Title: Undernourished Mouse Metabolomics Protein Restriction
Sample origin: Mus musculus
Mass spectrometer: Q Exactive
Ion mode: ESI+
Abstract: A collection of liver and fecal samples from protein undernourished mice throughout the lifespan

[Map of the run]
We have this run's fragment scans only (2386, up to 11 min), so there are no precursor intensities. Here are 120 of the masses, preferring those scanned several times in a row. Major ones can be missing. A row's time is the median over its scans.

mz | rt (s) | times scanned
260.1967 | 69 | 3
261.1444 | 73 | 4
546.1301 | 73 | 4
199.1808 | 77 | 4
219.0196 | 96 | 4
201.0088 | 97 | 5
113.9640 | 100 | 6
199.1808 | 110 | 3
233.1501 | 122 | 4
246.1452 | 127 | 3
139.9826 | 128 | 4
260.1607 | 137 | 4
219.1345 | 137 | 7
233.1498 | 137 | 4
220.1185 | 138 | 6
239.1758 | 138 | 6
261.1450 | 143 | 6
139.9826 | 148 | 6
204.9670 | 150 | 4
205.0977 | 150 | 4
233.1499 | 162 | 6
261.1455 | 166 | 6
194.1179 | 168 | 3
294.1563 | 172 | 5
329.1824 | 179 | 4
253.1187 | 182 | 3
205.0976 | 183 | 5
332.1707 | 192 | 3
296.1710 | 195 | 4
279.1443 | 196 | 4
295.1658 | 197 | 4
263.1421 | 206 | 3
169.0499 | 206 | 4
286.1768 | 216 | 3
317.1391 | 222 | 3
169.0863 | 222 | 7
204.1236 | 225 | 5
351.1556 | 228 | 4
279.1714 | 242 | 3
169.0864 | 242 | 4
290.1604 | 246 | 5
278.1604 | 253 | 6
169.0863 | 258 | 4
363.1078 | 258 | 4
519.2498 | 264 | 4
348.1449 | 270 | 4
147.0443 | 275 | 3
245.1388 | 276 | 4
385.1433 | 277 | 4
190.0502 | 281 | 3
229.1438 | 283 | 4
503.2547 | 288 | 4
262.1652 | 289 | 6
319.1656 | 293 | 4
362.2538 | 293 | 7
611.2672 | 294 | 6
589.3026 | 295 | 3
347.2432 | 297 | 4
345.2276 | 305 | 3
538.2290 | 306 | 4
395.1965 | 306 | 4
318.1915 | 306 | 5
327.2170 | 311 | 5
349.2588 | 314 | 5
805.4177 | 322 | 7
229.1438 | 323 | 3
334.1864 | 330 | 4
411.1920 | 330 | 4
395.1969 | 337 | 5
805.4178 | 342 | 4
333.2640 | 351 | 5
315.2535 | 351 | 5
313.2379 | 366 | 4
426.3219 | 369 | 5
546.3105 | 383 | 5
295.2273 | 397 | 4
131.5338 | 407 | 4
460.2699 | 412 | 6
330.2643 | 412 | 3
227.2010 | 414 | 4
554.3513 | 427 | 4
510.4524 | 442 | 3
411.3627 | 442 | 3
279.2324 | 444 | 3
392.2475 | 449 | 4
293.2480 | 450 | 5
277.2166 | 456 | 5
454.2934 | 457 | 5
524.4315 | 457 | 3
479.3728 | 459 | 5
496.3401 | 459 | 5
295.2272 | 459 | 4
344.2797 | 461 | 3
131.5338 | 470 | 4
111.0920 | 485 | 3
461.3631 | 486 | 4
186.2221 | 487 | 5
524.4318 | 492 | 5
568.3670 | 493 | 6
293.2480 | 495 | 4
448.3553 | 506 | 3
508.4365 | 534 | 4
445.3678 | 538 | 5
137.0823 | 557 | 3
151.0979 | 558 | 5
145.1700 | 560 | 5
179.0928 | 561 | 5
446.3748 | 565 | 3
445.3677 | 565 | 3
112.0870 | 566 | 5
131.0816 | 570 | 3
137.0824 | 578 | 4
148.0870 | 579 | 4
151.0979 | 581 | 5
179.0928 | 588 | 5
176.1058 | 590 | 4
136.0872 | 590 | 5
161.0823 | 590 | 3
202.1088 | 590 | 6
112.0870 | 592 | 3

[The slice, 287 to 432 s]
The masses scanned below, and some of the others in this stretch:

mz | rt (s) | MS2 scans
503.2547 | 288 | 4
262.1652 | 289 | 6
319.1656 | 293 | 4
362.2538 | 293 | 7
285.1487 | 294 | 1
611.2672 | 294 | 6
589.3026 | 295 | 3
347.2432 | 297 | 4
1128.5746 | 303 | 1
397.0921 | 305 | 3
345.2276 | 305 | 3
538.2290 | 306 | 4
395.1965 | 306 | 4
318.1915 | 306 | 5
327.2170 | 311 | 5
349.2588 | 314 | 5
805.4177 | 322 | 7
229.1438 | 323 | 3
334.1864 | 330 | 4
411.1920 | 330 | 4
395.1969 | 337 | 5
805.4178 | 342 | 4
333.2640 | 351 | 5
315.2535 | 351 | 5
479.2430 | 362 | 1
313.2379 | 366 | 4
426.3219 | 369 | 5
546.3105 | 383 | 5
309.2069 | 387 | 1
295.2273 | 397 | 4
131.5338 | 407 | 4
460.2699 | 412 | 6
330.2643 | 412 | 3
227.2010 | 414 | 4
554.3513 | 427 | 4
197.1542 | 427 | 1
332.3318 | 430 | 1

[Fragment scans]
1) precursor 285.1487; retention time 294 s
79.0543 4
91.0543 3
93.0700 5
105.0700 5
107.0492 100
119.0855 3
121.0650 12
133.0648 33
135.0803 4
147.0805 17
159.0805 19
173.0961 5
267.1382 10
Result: Neutral formula C18H22O4 ([M+H-H2O]+); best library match Enterodiol, SMILES c1c(O)cccc1CC(CO)C(CO)Cc1cccc(O)c1.
Annotated peaks: 267.1382: C18H19O2+ loss of H2O; 173.0961: C12H13O+; 159.0805: C11H11O+; 147.0805: C10H11O+; 135.0803: C9H11O+; 133.0648: C9H9O+; 121.0650: C8H9O+; 119.0855: C9H11+; 107.0492: C7H7O+ (*Cc1cccc(O)c1); 105.0700: C8H9+; 91.0543: C7H7+ benzyl/tropylium; 79.0543: C6H7+

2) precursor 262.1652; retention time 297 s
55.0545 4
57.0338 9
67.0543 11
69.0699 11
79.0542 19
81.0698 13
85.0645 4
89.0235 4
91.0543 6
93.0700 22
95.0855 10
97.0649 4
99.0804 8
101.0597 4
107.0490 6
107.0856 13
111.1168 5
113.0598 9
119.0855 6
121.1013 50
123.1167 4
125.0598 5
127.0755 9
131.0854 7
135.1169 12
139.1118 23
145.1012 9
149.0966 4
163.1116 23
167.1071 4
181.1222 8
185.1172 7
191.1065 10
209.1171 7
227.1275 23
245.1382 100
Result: Composition C12H24NO5+; not identified further. Confidence 1.00.
Annotated peaks: 245.1382: C12H21O5+ loss of NH3; 227.1275: C12H19O4+ loss of H2O + NH3; 209.1171: C12H17O3+ loss of 2 H2O + NH3; 191.1065: C12H15O2+; 185.1172: C10H17O3+ loss of C2H7NO2; 181.1222: C11H17O2+; 163.1116: C11H15O+; 149.0966: C10H13O+; 145.1012: C11H13+; 139.1118: C9H15O+; 135.1169: C10H15+; 131.0854: C10H11+; 127.0755: C7H11O2+; 125.0598: C7H9O2+; 123.1167: C9H15+; 121.1013: C9H13+; 119.0855: C9H11+; 113.0598: C6H9O2+; 111.1168: C8H15+; 107.0856: C8H11+; 107.0490: C7H7O+; 101.0597: C5H9O2+; 99.0804: C6H11O+; 97.0649: C6H9O+; 95.0855: C7H11+; 93.0700: C7H9+; 91.0543: C7H7+; 81.0698: C6H9+; 79.0542: C6H7+; 69.0699: C5H9+; 67.0543: C5H7+; 57.0338: C3H5O+

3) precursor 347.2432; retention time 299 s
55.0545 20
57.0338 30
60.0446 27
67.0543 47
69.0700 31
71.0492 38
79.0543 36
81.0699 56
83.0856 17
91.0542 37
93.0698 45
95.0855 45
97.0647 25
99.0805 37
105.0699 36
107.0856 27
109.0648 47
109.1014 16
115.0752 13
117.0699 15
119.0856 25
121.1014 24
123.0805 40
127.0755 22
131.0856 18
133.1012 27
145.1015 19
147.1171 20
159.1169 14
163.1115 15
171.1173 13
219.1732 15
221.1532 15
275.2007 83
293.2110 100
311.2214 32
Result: C18H35O6+; most likely C18H34O6 as [M+H]+. No structure assigned. Confidence 0.98.
Annotated peaks: 311.2214: C18H31O4+ loss of 2 H2O; 293.2110: C18H29O3+ loss of 3 H2O; 275.2007: C18H27O2+; 171.1173: C13H15+; 163.1115: C11H15O+; 159.1169: C12H15+; 147.1171: C11H15+; 145.1015: C11H13+; 133.1012: C10H13+; 131.0856: C10H11+; 127.0755: C7H11O2+; 123.0805: C8H11O+; 121.1014: C9H13+; 119.0856: C9H11+; 117.0699: C9H9+; 115.0752: C6H11O2+; 109.1014: C8H13+; 109.0648: C7H9O+; 107.0856: C8H11+; 105.0699: C8H9+; 99.0805: C6H11O+; 97.0647: C6H9O+; 95.0855: C7H11+; 93.0698: C7H9+; 91.0542: C7H7+; 83.0856: C6H11+; 81.0699: C6H9+; 79.0543: C6H7+; 71.0492: C4H7O+; 69.0700: C5H9+; 67.0543: C5H7+; 57.0338: C3H5O+; 55.0545: C4H7+

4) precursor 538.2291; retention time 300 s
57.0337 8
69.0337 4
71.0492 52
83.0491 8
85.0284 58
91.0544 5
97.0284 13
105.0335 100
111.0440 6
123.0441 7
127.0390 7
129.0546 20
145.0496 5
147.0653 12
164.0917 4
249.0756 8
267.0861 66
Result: C26H36NO11+; most likely C26H32O11 as [M+NH4]+. No structure assigned. Confidence 1.00.
Annotated peaks: 267.0861: C13H15O6+; 249.0756: C13H13O5+; 147.0653: C6H11O4+; 145.0496: C6H9O4+; 129.0546: C6H9O3+; 127.0390: C6H7O3+; 123.0441: C7H7O2+; 111.0440: C6H7O2+; 105.0335: C7H5O+; 97.0284: C5H5O2+; 91.0544: C7H7+; 85.0284: C4H5O2+; 83.0491: C5H7O+; 71.0492: C4H7O+; 69.0337: C4H5O+; 57.0337: C3H5O+

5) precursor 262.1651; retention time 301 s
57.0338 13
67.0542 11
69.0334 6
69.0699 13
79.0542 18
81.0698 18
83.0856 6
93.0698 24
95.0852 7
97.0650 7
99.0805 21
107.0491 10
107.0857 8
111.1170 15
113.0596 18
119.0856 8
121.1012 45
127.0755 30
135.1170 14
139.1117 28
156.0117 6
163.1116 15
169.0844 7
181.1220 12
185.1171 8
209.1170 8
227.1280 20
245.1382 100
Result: Composition C12H24NO5+; not identified further. Confidence 1.00.
Annotated peaks: 245.1382: C12H21O5+ loss of NH3; 227.1280: C12H19O4+ loss of H2O + NH3; 209.1170: C12H17O3+ loss of 2 H2O + NH3; 185.1171: C10H17O3+ loss of C2H7NO2; 181.1220: C11H17O2+; 163.1116: C11H15O+; 139.1117: C9H15O+; 135.1170: C10H15+; 127.0755: C7H11O2+; 121.1012: C9H13+; 119.0856: C9H11+; 113.0596: C6H9O2+; 111.1170: C8H15+; 107.0857: C8H11+; 107.0491: C7H7O+; 99.0805: C6H11O+; 97.0650: C6H9O+; 95.0852: C7H11+; 93.0698: C7H9+; 83.0856: C6H11+; 81.0698: C6H9+; 79.0542: C6H7+; 69.0699: C5H9+; 69.0334: C4H5O+; 67.0542: C5H7+; 57.0338: C3H5O+

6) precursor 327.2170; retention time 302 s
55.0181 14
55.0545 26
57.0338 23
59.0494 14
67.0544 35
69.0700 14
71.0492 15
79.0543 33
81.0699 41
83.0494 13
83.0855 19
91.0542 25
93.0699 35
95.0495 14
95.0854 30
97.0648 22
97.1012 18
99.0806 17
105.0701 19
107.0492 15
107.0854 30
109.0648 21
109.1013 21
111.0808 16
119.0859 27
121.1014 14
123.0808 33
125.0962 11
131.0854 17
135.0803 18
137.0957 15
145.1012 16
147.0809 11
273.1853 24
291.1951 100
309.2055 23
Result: Composition C18H31O5+; not identified further. Confidence 1.00.
Annotated peaks: 309.2055: C18H29O4+ loss of H2O; 291.1951: C18H27O3+ loss of 2 H2O; 273.1853: C18H25O2+ loss of 3 H2O; 147.0809: C10H11O+; 145.1012: C11H13+; 137.0957: C9H13O+; 135.0803: C9H11O+; 131.0854: C10H11+; 125.0962: C8H13O+; 123.0808: C8H11O+; 121.1014: C9H13+; 119.0859: C9H11+; 111.0808: C7H11O+; 109.1013: C8H13+; 109.0648: C7H9O+; 107.0854: C8H11+; 107.0492: C7H7O+; 105.0701: C8H9+; 99.0806: C6H11O+; 97.1012: C7H13+; 97.0648: C6H9O+; 95.0854: C7H11+; 95.0495: C6H7O+; 93.0699: C7H9+; 91.0542: C7H7+; 83.0855: C6H11+; 83.0494: C5H7O+; 81.0699: C6H9+; 79.0543: C6H7+; 71.0492: C4H7O+; 69.0700: C5H9+; 67.0544: C5H7+; 59.0494: C3H7O+; 57.0338: C3H5O+; 55.0545: C4H7+; 55.0181: C3H3O+

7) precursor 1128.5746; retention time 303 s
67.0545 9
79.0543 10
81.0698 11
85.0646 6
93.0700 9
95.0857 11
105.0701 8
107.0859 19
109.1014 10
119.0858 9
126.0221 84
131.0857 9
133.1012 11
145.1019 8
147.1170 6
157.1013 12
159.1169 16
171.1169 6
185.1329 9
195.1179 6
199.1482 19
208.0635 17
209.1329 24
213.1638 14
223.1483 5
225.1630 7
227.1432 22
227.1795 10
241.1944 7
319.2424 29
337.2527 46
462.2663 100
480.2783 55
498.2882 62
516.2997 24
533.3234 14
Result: Low-mass fragments fit 171.1169 C13H15+, 159.1169 C12H15+, 157.1013 C12H13+, 147.1170 C11H15+, 133.1012 C10H13+, 131.0857 C10H11+, 119.0858 C9H11+, 109.1014 C8H13+, 107.0859 C8H11+, 105.0701 C8H9+, 95.0857 C7H11+, 93.0700 C7H9+, 85.0646 C5H9O+, 81.0698 C6H9+, 79.0543 C6H7+, 67.0545 C5H7+. No confident formula. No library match.

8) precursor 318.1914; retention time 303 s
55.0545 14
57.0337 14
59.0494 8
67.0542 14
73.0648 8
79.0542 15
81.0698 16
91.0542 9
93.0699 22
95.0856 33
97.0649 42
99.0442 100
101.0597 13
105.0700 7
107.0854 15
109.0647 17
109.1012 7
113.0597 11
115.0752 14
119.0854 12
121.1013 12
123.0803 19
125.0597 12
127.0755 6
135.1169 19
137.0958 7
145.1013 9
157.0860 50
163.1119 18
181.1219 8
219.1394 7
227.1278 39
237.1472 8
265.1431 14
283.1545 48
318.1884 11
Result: Composition C15H28NO6+; not identified further. Confidence 0.99.
Annotated peaks: 318.1884: C15H28NO6+ precursor; 283.1545: C15H23O5+ loss of H2O + NH3; 265.1431: C15H21O4+ loss of 2 H2O + NH3; 227.1278: C12H19O4+ loss of C3H9NO2; 181.1219: C11H17O2+; 163.1119: C11H15O+; 157.0860: C8H13O3+; 145.1013: C11H13+; 137.0958: C9H13O+; 135.1169: C10H15+; 127.0755: C7H11O2+; 125.0597: C7H9O2+; 123.0803: C8H11O+; 121.1013: C9H13+; 119.0854: C9H11+; 115.0752: C6H11O2+; 113.0597: C6H9O2+; 109.1012: C8H13+; 109.0647: C7H9O+; 107.0854: C8H11+; 105.0700: C8H9+; 101.0597: C5H9O2+; 99.0442: C5H7O2+; 97.0649: C6H9O+; 95.0856: C7H11+; 93.0699: C7H9+; 91.0542: C7H7+; 81.0698: C6H9+; 79.0542: C6H7+; 73.0648: C4H9O+; 67.0542: C5H7+; 59.0494: C3H7O+; 57.0337: C3H5O+; 55.0545: C4H7+

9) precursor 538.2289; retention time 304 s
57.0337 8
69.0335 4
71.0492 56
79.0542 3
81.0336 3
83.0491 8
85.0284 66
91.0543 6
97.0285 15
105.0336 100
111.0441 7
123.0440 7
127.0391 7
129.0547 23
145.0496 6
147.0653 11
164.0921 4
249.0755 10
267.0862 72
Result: C26H36NO11+; most likely C26H32O11 as [M+NH4]+. No structure assigned. Confidence 1.00.
Annotated peaks: 267.0862: C13H15O6+; 249.0755: C13H13O5+; 164.0921: C6H14NO4+; 147.0653: C6H11O4+; 145.0496: C6H9O4+; 129.0547: C6H9O3+; 127.0391: C6H7O3+; 123.0440: C7H7O2+; 111.0441: C6H7O2+; 105.0336: C7H5O+; 97.0285: C5H5O2+; 91.0543: C7H7+; 85.0284: C4H5O2+; 83.0491: C5H7O+; 71.0492: C4H7O+; 69.0335: C4H5O+; 57.0337: C3H5O+

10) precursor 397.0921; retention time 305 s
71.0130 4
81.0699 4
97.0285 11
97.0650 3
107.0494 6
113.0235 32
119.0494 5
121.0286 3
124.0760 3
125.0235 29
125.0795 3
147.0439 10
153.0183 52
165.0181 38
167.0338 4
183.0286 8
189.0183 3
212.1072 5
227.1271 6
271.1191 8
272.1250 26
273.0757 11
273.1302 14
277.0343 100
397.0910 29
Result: C21H17O8+; most likely C21H16O8 as [M+H]+. No structure assigned. Confidence 0.95. Class: Flavonoids.
Annotated peaks: 397.0910: C21H17O8+ precursor; 277.0343: C13H9O7+; 273.0757: C15H13O5+; 183.0286: C8H7O5+; 167.0338: C8H7O4+; 165.0181: C8H5O4+; 153.0183: C7H5O4+; 147.0439: C9H7O2+; 125.0235: C6H5O3+; 119.0494: C8H7O+; 113.0235: C5H5O3+; 107.0494: C7H7O+; 97.0285: C5H5O2+; 81.0699: C6H9+

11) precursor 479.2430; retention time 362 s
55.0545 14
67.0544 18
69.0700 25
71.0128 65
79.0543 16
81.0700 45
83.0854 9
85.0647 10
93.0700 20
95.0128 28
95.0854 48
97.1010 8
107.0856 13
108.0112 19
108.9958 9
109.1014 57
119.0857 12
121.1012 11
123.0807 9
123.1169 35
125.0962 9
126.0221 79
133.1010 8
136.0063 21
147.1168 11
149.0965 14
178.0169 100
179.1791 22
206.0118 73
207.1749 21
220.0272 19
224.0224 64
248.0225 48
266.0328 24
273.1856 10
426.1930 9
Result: Formula candidates: C21H39N2O8S+ 0.65. If C21H39N2O8S+: fragments: 273.1856 C18H25O2+, 266.0328 C8H12NO7S+, 248.0225 C8H10NO6S+, 224.0224 C6H10NO6S+, 220.0272 C7H10NO5S+, 207.1749 C14H23O+, 206.0118 C6H8NO5S+, 179.1791 C13H23+, 178.0169 C5H8NO4S+, 149.0965 C10H13O+, 147.1168 C11H15+, 136.0063 C3H6NO3S+, 133.1010 C10H13+, 126.0221 C2H8NO3S+, 125.0962 C8H13O+, 123.1169 C9H15+, 123.0807 C8H11O+, 121.1012 C9H13+, 119.0857 C9H11+, 109.1014 C8H13+, 108.9958 C2H5O3S+, 108.0112 C2H6NO2S+, 107.0856 C8H11+, 97.1010 C7H13+, 95.0854 C7H11+, 95.0128 C5H3O2+, 93.0700 C7H9+, 85.0647 C5H9O+, 83.0854 C6H11+, 81.0700 C6H9+, 79.0543 C6H7+, 71.0128 C3H3O2+, 69.0700 C5H9+, 67.0544 C5H7+, 55.0545 C4H7+. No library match.

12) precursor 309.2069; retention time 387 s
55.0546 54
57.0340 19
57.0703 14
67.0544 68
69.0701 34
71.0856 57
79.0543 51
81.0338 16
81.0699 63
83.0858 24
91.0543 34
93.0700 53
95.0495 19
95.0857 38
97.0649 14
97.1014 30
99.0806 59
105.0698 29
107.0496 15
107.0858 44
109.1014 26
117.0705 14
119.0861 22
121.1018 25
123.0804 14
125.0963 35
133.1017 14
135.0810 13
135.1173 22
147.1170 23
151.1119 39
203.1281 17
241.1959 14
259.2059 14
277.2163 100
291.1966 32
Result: Ion formula probably C18H29O4+. This scan alone may not settle the call. Confidence 0.83.
Annotated peaks: 291.1966: C18H27O3+ loss of H2O; 203.1281: C10H19O4+; 151.1119: C10H15O+; 147.1170: C11H15+; 135.1173: C10H15+; 135.0810: C9H11O+; 133.1017: C10H13+; 125.0963: C8H13O+; 123.0804: C8H11O+; 121.1018: C9H13+; 119.0861: C9H11+; 117.0705: C9H9+; 109.1014: C8H13+; 107.0858: C8H11+; 107.0496: C7H7O+; 105.0698: C8H9+; 99.0806: C6H11O+; 97.1014: C7H13+; 97.0649: C6H9O+; 95.0857: C7H11+; 95.0495: C6H7O+; 93.0700: C7H9+; 91.0543: C7H7+; 83.0858: C6H11+; 81.0699: C6H9+; 81.0338: C5H5O+; 79.0543: C6H7+; 71.0856: C5H11+; 69.0701: C5H9+; 67.0544: C5H7+; 57.0703: C4H9+; 57.0340: C3H5O+; 55.0546: C4H7+

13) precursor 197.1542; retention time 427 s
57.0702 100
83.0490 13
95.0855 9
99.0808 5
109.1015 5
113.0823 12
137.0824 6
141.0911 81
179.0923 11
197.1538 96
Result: C12H21O2+; most likely C12H20O2 as [M+H]+. No structure assigned. Confidence 0.93.
Annotated peaks: 197.1538: C12H21O2+ precursor; 141.0911: C8H13O2+ loss of C4H8; 109.1015: C8H13+ loss of C4H8O2; 99.0808: C6H11O+ loss of C6H10O; 95.0855: C7H11+; 83.0490: C5H7O+; 57.0702: C4H9+
Candidates for C12H20O2 [M+H]+, with the chance of each: 2-tert-butyl-5,5-dimethylcyclohexane-1,3-dione, CC1(C)CC(=O)C(C(C)(C)C)C(=O)C1 (0.44); 5,5-dimethyl-3-(2-methylpropoxy)cyclohex-2-en-1-one, CC(C)COC1=CC(=O)CC(C)(C)C1 (0.06); none of these (0.50)

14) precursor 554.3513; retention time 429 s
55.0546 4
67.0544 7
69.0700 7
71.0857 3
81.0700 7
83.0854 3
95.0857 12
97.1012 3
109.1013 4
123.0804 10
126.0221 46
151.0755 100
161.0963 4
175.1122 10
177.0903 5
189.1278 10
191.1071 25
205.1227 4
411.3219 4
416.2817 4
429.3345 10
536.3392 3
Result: C30H52NO6S+; most likely C30H51NO6S as [M+H]+. No structure assigned. Confidence 0.96. Class: Prenol lipids.
Annotated peaks: 416.2817: C22H42NO4S+; 205.1227: C13H17O2+; 191.1071: C12H15O2+; 189.1278: C13H17O+; 177.0903: C11H13O2+; 175.1122: C12H15O+; 161.0963: C11H13O+; 151.0755: C9H11O2+; 126.0221: C2H8NO3S+; 123.0804: C8H11O+; 109.1013: C8H13+; 95.0857: C7H11+; 81.0700: C6H9+; 69.0700: C5H9+; 67.0544: C5H7+; 55.0546: C4H7+
Candidates for C30H51NO6S [M+H]+, with the chance of each: Cc1c(O)cc2c(c1C)OC(C)(CCCC(C)CCCC(C)CCCC(C)C(=O)NCCS(=O)(=O)O)CC2 (in silico) (0.20); none of these (0.80)

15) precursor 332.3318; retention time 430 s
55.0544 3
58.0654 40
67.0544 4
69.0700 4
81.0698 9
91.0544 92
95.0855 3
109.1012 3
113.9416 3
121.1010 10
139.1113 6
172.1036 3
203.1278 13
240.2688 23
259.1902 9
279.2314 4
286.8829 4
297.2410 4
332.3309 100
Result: [M]+ of C23H42N: Benzyl-dimethyl-tetradecylammonium, CCCCCCCCCCCCCC[N+](C)(C)Cc1ccccc1, or an isomer much like it. Confidence 0.97.
Annotated peaks: 332.3309: C23H42N+ precursor; 240.2688: C16H34N+ loss of C7H8; 121.1010: C9H13+; 91.0544: C7H7+; 81.0698: C6H9+; 69.0700: C5H9+; 67.0544: C5H7+; 58.0654: C3H8N+

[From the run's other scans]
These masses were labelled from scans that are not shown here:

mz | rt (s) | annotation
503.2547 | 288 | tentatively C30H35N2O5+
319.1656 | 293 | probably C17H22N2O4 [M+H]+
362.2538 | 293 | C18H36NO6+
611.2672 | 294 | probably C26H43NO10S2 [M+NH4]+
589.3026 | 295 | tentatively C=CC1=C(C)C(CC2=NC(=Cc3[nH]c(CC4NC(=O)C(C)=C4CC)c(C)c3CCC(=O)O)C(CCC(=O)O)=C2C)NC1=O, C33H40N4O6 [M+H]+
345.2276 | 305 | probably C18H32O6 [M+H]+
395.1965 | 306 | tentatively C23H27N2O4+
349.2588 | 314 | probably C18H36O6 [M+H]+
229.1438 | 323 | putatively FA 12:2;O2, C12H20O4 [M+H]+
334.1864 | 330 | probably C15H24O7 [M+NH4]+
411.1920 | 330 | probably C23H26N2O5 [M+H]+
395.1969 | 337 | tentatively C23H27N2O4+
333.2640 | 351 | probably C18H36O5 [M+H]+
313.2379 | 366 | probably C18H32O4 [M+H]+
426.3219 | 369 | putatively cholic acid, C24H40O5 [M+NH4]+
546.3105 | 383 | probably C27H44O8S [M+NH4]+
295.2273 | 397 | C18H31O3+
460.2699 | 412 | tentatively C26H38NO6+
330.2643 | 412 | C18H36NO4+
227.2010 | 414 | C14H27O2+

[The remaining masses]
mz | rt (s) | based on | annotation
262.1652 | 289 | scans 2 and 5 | C12H24NO5+
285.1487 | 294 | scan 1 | putatively Enterodiol, C18H22O4 [M+H-H2O]+
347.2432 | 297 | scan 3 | probably C18H34O6 [M+H]+
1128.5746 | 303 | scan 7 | not assigned
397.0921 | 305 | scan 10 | probably C21H16O8 [M+H]+
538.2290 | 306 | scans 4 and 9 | probably C26H32O11 [M+NH4]+
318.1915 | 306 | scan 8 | C15H28NO6+
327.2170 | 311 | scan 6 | C18H31O5+
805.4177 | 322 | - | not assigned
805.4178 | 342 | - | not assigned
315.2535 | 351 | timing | probably [M+H-H2O]+ of the molecule that gives 333.2640 (C18H36O5)
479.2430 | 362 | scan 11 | not assigned
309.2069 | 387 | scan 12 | tentatively C18H29O4+
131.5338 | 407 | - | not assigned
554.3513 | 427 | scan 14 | probably C30H51NO6S [M+H]+
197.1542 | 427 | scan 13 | probably C12H20O2 [M+H]+
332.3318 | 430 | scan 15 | Benzyl-dimethyl-tetradecylammonium or an isomer, C23H42N [M]+, usually a lab contaminant

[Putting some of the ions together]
- At 351 s, 2 masses probably come from one molecule, C18H36O5: 333.2640 [M+H]+ and 315.2535 [M+H-H2O]+.